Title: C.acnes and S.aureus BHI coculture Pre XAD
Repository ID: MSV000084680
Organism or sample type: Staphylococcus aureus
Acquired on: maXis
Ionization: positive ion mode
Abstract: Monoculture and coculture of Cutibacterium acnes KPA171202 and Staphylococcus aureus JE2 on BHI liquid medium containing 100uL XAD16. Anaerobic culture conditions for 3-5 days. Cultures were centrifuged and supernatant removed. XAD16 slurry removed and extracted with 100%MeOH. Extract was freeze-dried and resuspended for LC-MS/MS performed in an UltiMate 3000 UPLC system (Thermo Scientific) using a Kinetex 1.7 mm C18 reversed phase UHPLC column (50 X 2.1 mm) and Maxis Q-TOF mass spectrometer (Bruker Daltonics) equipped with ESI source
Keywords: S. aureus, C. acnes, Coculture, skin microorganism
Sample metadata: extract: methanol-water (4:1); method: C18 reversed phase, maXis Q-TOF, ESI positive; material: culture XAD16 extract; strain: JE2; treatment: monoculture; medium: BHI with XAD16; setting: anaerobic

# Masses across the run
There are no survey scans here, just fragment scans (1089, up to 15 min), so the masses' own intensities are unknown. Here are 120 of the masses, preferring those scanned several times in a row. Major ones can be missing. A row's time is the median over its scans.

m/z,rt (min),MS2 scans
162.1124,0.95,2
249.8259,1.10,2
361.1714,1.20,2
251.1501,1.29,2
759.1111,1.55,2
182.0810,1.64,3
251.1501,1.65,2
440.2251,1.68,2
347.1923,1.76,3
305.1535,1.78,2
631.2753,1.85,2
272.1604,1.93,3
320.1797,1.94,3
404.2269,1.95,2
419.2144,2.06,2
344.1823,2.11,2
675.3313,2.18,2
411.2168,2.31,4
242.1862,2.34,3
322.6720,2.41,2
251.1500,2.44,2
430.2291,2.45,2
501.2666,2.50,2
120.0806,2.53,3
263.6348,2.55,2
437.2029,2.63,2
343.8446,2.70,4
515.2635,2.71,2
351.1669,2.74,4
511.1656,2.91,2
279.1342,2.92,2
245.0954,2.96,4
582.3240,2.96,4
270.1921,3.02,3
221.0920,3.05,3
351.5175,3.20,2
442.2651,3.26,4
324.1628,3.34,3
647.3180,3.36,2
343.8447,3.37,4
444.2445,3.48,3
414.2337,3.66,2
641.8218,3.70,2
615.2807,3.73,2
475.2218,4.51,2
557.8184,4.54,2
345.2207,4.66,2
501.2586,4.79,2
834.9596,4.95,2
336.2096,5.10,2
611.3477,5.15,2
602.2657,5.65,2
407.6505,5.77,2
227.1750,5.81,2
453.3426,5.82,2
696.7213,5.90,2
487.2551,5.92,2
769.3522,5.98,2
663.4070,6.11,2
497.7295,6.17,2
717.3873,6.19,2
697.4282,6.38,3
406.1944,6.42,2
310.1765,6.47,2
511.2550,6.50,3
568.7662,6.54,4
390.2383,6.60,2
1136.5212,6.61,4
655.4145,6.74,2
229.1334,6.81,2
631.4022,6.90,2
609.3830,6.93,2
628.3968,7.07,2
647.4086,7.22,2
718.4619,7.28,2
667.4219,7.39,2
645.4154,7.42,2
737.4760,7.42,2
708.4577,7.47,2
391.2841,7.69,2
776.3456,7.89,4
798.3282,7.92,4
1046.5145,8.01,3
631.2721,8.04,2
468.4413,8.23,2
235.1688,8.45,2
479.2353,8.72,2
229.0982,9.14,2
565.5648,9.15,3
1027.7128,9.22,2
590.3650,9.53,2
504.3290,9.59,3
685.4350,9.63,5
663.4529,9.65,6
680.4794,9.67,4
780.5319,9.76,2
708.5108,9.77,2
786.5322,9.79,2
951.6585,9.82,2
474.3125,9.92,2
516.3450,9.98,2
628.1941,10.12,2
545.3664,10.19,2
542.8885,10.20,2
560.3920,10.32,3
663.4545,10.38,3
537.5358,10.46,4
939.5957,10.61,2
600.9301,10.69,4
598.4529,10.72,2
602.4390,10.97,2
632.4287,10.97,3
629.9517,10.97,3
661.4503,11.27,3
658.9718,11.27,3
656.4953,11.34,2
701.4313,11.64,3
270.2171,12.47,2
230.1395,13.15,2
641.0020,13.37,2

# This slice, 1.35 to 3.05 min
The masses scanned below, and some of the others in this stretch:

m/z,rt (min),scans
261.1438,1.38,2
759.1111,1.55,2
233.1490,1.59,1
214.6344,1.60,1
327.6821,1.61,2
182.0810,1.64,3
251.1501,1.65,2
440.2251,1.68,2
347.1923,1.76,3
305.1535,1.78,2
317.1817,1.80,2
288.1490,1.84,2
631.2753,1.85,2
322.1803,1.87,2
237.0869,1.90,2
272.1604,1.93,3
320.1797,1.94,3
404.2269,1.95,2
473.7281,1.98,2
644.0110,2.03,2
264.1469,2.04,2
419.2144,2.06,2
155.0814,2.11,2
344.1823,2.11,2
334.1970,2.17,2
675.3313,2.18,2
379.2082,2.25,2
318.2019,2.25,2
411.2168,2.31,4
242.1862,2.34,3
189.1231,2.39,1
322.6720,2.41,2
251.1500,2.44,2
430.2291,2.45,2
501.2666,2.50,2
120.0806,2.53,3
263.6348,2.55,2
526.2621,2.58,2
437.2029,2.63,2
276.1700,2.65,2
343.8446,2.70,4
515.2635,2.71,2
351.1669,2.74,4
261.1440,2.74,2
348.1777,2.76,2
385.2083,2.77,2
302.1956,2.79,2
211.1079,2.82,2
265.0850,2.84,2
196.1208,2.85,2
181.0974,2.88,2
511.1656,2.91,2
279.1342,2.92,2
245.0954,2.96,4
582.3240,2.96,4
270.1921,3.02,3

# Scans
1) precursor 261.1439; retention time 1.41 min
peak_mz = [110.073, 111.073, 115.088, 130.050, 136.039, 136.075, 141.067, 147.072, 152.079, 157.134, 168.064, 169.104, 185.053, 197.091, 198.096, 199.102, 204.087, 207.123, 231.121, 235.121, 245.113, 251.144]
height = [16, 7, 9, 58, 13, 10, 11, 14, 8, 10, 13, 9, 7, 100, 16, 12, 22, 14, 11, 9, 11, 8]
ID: Tentative composition C11H21N2O5+. This spectrum alone may not be enough to confirm it. Confidence 0.64.
Peaks:
  130.050 C5H8NO3+
  136.039 C7H6NO2+
  157.134 C8H17N2O+
  197.091 C9H13N2O3+
  204.087 C8H14NO5+ loss of C3H7N
  207.123 C9H19O5+ loss of C2H2N2
  245.113 C10H17N2O5+ loss of CH4
Ranked candidates for C11H20N2O5 [M+H]+:
  5-amino-2-[(2-butoxyacetyl)amino]-5-oxopentanoic acid, CCCCOCC(=O)NC(CCC(N)=O)C(=O)O, p=34%
  not listed, p=66%

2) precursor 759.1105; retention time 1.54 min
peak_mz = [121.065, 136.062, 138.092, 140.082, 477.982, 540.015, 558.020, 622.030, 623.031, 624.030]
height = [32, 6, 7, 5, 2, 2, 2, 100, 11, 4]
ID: Small ions: 138.092 C8H12NO+, 136.062 C5H6N5+, 121.065 C8H9O+.

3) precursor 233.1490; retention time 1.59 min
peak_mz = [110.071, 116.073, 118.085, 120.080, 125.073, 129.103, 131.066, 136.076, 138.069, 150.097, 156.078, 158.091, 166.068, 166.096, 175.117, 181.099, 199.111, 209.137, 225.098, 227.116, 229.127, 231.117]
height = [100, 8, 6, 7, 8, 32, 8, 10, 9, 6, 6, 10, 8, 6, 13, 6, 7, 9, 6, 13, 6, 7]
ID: Tentative composition C10H21N2O4+. Much of the strong signal is not assigned to this ion.

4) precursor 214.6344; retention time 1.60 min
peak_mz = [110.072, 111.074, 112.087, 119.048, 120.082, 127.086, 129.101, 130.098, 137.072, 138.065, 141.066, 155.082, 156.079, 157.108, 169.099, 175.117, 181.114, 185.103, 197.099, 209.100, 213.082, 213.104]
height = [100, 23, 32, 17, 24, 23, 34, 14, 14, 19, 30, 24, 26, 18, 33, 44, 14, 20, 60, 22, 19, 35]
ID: No confident match or formula.

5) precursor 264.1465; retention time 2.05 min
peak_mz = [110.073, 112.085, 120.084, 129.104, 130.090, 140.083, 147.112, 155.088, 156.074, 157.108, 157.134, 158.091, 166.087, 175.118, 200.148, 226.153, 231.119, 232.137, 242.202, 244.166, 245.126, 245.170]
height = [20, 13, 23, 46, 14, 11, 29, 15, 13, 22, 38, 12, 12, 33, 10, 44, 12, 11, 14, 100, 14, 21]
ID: Small ions: 157.134 C8H17N2O+, 157.108 C6H13N4O+, 147.112 C6H15N2O2+.

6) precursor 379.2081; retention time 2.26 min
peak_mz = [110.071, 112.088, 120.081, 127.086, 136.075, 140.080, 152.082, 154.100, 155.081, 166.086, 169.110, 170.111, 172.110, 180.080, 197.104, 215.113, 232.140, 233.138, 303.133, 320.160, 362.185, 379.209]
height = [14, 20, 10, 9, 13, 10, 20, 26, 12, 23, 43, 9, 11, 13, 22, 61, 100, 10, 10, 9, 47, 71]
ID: Likely Arg-Gly-Phe, NC(N)=NCCCC(N)C(=O)NCC(=O)NC(Cc1ccccc1)C(=O)O or a close isomer (C17H26N6O4, [M+H]+). Confidence 0.71.
Peaks:
  110.071 C5H8N3+
  112.088 C5H10N3+
  120.081 C8H10N+
  127.086 C6H11N2O+
  136.075 C8H10NO+
  152.082 C7H10N3O+
  155.081 C7H11N2O2+
  166.086 C9H12NO2+
  197.104 C8H13N4O2+
  215.113 C8H15N4O3+
  232.140 C8H18N5O3+
  320.160 C16H22N3O4+ loss of CH5N3
  379.209 C17H27N6O4+ (precursor)

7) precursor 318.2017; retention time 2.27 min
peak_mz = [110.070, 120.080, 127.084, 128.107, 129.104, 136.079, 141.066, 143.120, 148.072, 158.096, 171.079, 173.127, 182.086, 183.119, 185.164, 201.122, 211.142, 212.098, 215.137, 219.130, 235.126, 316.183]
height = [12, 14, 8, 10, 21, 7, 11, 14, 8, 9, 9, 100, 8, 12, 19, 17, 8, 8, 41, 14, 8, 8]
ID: C14H28N3O5+; most likely C14H27N3O5 as [M+H]+. No structure assigned. A better scan would help confirm this. Confidence 0.93.
Peaks:
  120.080 C8H10N+
  128.107 C7H14NO+
  141.066 C6H9N2O2+
  148.072 C4H10N3O3+
  158.096 C11H12N+
  173.127 C8H17N2O2+
  185.164 C10H21N2O+

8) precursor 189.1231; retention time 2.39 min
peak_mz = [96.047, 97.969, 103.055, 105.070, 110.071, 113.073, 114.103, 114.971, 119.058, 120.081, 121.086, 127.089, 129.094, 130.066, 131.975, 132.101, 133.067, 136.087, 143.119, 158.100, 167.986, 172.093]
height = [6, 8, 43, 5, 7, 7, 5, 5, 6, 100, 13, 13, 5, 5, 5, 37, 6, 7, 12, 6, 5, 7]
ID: Precursor loses CH2O2 to 143.119. Small ions: 110.071 C5H8N3+.

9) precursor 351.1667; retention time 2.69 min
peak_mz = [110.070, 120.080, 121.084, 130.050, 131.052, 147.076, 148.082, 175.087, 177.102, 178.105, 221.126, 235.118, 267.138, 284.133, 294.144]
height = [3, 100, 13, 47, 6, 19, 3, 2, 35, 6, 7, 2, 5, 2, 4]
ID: [M+H]+ of C16H22N4O5; a weak lead is Gly-Phe-Gln, NCC(=O)NC(Cc1ccccc1)C(=O)NC(CCC(N)=O)C(=O)O or something close to it. Confidence 0.69.
Peaks:
  120.080 C8H10N+
  130.050 C5H8NO3+
  147.076 C5H11N2O3+
  177.102 C10H13N2O+
  294.144 C14H20N3O4+ loss of C2H3NO

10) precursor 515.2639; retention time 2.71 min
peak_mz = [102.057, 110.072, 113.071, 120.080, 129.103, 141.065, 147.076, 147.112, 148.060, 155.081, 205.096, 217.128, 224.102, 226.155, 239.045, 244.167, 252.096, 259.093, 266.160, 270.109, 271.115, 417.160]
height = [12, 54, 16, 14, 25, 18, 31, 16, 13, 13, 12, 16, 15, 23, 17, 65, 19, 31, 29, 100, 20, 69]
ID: Small ions: 147.112 C6H15N2O2+, 147.076 C5H11N2O3+, 129.103 C6H13N2O+, 113.071 C5H9N2O+, 110.072 C5H8N3+. Often a marker: 110.072 (histidine immonium); isomers are possible.

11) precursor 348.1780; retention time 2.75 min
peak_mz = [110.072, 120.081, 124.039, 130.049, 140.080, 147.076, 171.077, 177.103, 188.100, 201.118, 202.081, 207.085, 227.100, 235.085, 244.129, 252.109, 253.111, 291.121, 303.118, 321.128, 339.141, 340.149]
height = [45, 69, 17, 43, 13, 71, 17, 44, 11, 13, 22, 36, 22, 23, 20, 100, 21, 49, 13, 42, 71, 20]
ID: Small ions: 171.077 C7H11N2O3+, 147.076 C5H11N2O3+, 130.049 C5H8NO3+, 124.039 C6H6NO2+, 120.081 C8H10N+. Often a marker: 120.081 (phenylalanine immonium); isomers are possible.

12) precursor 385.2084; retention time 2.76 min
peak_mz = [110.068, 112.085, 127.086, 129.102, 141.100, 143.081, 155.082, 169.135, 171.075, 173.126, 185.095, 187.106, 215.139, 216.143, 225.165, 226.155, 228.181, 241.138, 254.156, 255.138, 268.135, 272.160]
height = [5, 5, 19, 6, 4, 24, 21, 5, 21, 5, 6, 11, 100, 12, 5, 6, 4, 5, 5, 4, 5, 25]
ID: Tentative composition C17H29N4O6+. Confidence 0.56.
Peaks:
  127.086 C6H11N2O+
  129.102 C6H13N2O+
  143.081 C6H11N2O2+
  155.082 C7H11N2O2+
  171.075 C7H11N2O3+
  185.095 C13H13O+
  215.139 C10H19N2O3+
  226.155 C11H20N3O2+
  241.138 C8H21N2O6+
  272.160 C12H22N3O4+

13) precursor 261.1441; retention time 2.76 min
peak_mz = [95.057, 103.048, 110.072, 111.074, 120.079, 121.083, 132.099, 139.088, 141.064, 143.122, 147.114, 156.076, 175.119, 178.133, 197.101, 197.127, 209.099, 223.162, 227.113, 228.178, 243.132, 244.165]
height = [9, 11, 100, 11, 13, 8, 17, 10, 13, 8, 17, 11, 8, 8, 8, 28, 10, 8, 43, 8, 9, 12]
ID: Tentative composition C11H21N2O5+. A better scan would help confirm this.

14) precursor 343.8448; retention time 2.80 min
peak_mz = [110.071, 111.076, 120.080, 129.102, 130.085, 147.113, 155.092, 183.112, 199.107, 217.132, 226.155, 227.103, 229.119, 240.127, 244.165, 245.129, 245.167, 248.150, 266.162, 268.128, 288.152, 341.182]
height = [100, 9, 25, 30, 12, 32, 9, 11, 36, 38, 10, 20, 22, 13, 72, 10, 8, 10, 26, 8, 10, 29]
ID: Small ions: 120.080 C8H10N+, 110.071 C5H8N3+. Often a marker: 120.080 (phenylalanine immonium), 110.071 (histidine immonium); isomers are possible.

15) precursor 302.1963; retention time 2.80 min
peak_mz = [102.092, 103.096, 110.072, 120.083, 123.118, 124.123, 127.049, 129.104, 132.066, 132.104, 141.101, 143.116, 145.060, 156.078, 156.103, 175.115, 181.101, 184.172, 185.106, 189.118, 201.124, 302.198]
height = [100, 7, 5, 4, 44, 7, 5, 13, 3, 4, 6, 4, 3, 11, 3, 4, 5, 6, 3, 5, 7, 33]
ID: Tentative composition C15H28NO5+. A better scan would help confirm this. Confidence 0.89.
Peaks:
  102.092 C5H12NO+
  123.118 C9H15+
  302.198 C15H28NO5+ (precursor)
Ranked candidates for C15H27NO5 [M+H]+:
  CC1(C)CC(OC(=O)CCC(=O)O)CC(C)(C)N1CCO, p=11%
  CCON1C(C)(C)CC(OC(=O)CCC(=O)O)CC1(C)C, p=11%
  not listed, p=78%

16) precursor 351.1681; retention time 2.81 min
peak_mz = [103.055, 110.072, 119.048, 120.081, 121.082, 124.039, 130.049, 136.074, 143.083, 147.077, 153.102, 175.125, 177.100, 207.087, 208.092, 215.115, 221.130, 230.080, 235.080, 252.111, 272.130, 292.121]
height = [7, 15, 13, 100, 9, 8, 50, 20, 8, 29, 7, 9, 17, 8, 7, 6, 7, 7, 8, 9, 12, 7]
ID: Small ions: 153.102 C8H13N2O+, 130.049 C5H8NO3+, 120.081 C8H10N+. Often a marker: 120.081 (phenylalanine immonium); isomers are possible.

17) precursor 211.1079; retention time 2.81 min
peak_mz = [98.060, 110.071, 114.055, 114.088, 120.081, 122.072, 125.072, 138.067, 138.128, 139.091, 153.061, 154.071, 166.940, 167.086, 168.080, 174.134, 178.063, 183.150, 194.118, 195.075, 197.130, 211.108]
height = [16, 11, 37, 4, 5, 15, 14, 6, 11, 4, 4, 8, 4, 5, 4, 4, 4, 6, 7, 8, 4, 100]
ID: Tentative composition C10H15N2O3+. A better scan would help confirm this.

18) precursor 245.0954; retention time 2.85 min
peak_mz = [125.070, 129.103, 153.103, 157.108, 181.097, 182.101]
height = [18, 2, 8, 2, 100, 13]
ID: [M+H]+ of C10H16N2O3S; a weak lead is Cyclo(L-Pro-OMet), C[S+]([O-])CCC1NC(=O)C2CCCN2C1=O or something close to it. Confidence 0.63.
Peaks:
  125.070 C6H9N2O+
  153.103 C8H13N2O+ loss of C2H4O2S
  181.097 C9H13N2O2+ loss of CH4OS

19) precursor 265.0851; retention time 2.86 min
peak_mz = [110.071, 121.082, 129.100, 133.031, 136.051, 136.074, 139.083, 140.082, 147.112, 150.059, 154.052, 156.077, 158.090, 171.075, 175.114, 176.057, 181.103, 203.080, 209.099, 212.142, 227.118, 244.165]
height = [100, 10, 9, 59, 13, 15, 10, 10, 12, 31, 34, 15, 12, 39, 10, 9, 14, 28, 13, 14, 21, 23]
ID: Small ions: 110.071 C5H8N3+. Often a marker: 110.071 (histidine immonium); isomers are possible.

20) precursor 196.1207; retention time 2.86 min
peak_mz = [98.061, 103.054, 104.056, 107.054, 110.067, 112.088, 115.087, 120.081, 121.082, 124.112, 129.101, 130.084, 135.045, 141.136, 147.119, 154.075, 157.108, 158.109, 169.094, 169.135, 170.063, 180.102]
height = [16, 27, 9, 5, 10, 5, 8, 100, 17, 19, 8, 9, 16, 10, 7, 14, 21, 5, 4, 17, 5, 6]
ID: Small ions: 124.112 C8H14N+, 120.081 C8H10N+, 115.087 C5H11N2O+. Often a marker: 120.081 (phenylalanine immonium); isomers are possible.

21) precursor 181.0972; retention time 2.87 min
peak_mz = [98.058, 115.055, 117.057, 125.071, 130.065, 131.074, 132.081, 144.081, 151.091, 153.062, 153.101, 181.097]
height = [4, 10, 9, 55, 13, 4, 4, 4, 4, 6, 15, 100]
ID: Tentative composition C9H13N2O2+. A better scan would help confirm this. Confidence 0.85.
Peaks:
  117.057 C8H7N+•
  125.071 C6H9N2O+ loss of C3H4O
  181.097 C9H13N2O2+ (precursor)

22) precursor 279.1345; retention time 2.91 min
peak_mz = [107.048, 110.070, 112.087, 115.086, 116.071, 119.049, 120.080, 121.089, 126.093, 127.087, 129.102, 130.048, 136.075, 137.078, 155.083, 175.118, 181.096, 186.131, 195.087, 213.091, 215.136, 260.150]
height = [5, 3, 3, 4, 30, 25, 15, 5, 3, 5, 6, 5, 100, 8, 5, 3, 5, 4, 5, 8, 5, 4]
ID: [M+H]+ of C14H18N2O4; a weak lead is tyrosyl-proline, NC(Cc1ccc(O)cc1)C(=O)N1CCCC1C(=O)O or something close to it. Confidence 0.51.
Peaks:
  115.086 C5H11N2O+
  116.071 C5H10NO2+
  119.049 C8H7O+
  120.080 C8H10N+
  127.087 C6H11N2O+
  129.102 C6H13N2O+
  136.075 C8H10NO+

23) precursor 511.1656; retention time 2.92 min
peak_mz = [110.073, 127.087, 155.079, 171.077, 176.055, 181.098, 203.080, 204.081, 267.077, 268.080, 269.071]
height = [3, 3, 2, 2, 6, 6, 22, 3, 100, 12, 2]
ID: Appears at about the same time as scan 18, and together they fit one molecule, C10H16N2O3S, as [M+H]+ there and [2M+Na]+ here. The ion is then C20H32N4NaO6S2+.

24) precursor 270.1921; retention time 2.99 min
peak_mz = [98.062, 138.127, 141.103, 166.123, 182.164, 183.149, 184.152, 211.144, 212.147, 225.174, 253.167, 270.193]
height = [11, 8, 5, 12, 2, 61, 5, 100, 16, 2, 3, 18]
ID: [M+H]+ of C12H23N5O2; a weak lead is cyclo(L-Leu-Arg), CC(C)CC1NC(=O)C(CCCNC(=N)N)NC1=O or something close to it. Confidence 0.51.
Peaks:
  138.127 C9H16N+
  166.123 C10H16NO+
  183.149 C10H19N2O+ loss of C2H5N3O
  211.144 C11H19N2O2+ loss of CH5N3
  270.193 C12H24N5O2+ (precursor)
Ranked candidates for C12H23N5O2 [M+H]+:
  cyclo(L-Leu-Arg), CC(C)CC1NC(=O)C(CCCNC(=N)N)NC1=O, p=36%
  CCC(C)C1NC(=O)C(CCCNC(=N)N)NC1=O (in silico), p=8%
  not listed, p=56%

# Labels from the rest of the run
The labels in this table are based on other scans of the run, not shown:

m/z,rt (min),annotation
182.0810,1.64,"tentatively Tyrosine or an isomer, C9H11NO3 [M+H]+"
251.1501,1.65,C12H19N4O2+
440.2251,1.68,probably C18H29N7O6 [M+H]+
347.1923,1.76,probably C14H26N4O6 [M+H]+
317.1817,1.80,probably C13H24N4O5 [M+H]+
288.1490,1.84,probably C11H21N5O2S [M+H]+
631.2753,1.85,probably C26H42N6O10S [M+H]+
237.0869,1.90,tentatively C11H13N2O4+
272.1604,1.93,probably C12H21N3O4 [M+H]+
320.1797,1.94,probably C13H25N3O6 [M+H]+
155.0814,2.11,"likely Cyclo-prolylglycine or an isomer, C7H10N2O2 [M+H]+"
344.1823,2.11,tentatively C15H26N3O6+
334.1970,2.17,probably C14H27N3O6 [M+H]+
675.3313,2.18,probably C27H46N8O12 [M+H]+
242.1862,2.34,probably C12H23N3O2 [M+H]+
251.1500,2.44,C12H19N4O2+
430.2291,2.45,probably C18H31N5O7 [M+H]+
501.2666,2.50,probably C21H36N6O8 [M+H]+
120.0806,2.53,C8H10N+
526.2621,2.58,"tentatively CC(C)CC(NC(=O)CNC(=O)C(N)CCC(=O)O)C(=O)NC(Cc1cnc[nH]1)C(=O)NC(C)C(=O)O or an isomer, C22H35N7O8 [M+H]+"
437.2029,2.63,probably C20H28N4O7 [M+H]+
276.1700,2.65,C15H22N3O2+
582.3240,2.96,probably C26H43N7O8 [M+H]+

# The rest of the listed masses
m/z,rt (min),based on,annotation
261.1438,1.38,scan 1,tentatively C11H21N2O5+
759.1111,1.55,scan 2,not assigned
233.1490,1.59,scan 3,tentatively C10H21N2O4+ (the spectrum may be mixed)
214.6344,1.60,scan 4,not assigned
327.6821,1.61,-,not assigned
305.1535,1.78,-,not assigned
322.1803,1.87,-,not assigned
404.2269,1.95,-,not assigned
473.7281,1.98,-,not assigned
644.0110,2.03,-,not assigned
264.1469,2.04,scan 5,not assigned
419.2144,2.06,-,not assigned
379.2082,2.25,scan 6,"likely Arg-Gly-Phe or an isomer, C17H26N6O4 [M+H]+"
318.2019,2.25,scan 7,probably C14H27N3O5 [M+H]+
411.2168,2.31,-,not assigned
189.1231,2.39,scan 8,not assigned
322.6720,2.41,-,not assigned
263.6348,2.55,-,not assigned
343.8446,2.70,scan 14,not assigned
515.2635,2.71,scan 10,not assigned
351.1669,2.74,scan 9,"tentatively Gly-Phe-Gln or an isomer, C16H22N4O5 [M+H]+"
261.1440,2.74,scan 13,tentatively C11H21N2O5+
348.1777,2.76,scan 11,not assigned
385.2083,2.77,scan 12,tentatively C17H29N4O6+
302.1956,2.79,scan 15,tentatively C15H28NO5+
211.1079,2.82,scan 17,tentatively C10H15N2O3+
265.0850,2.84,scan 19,not assigned
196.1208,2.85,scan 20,not assigned
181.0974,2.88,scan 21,tentatively C9H13N2O2+
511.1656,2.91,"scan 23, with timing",probably [2M+Na]+ of the molecule that gives 245.0954 (tentatively Cyclo(L-Pro-OMet) or an isomer)
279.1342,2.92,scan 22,"tentatively tyrosyl-proline or an isomer, C14H18N2O4 [M+H]+"
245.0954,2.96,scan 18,"tentatively Cyclo(L-Pro-OMet) or an isomer, C10H16N2O3S [M+H]+"
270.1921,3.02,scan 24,"tentatively cyclo(L-Leu-Arg) or an isomer, C12H23N5O2 [M+H]+"

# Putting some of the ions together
- At 2.96 min, 2 masses probably come from one molecule, tentatively Cyclo(L-Pro-OMet) or an isomer (C10H16N2O3S): 245.0954 [M+H]+ and 511.1656 [2M+Na]+.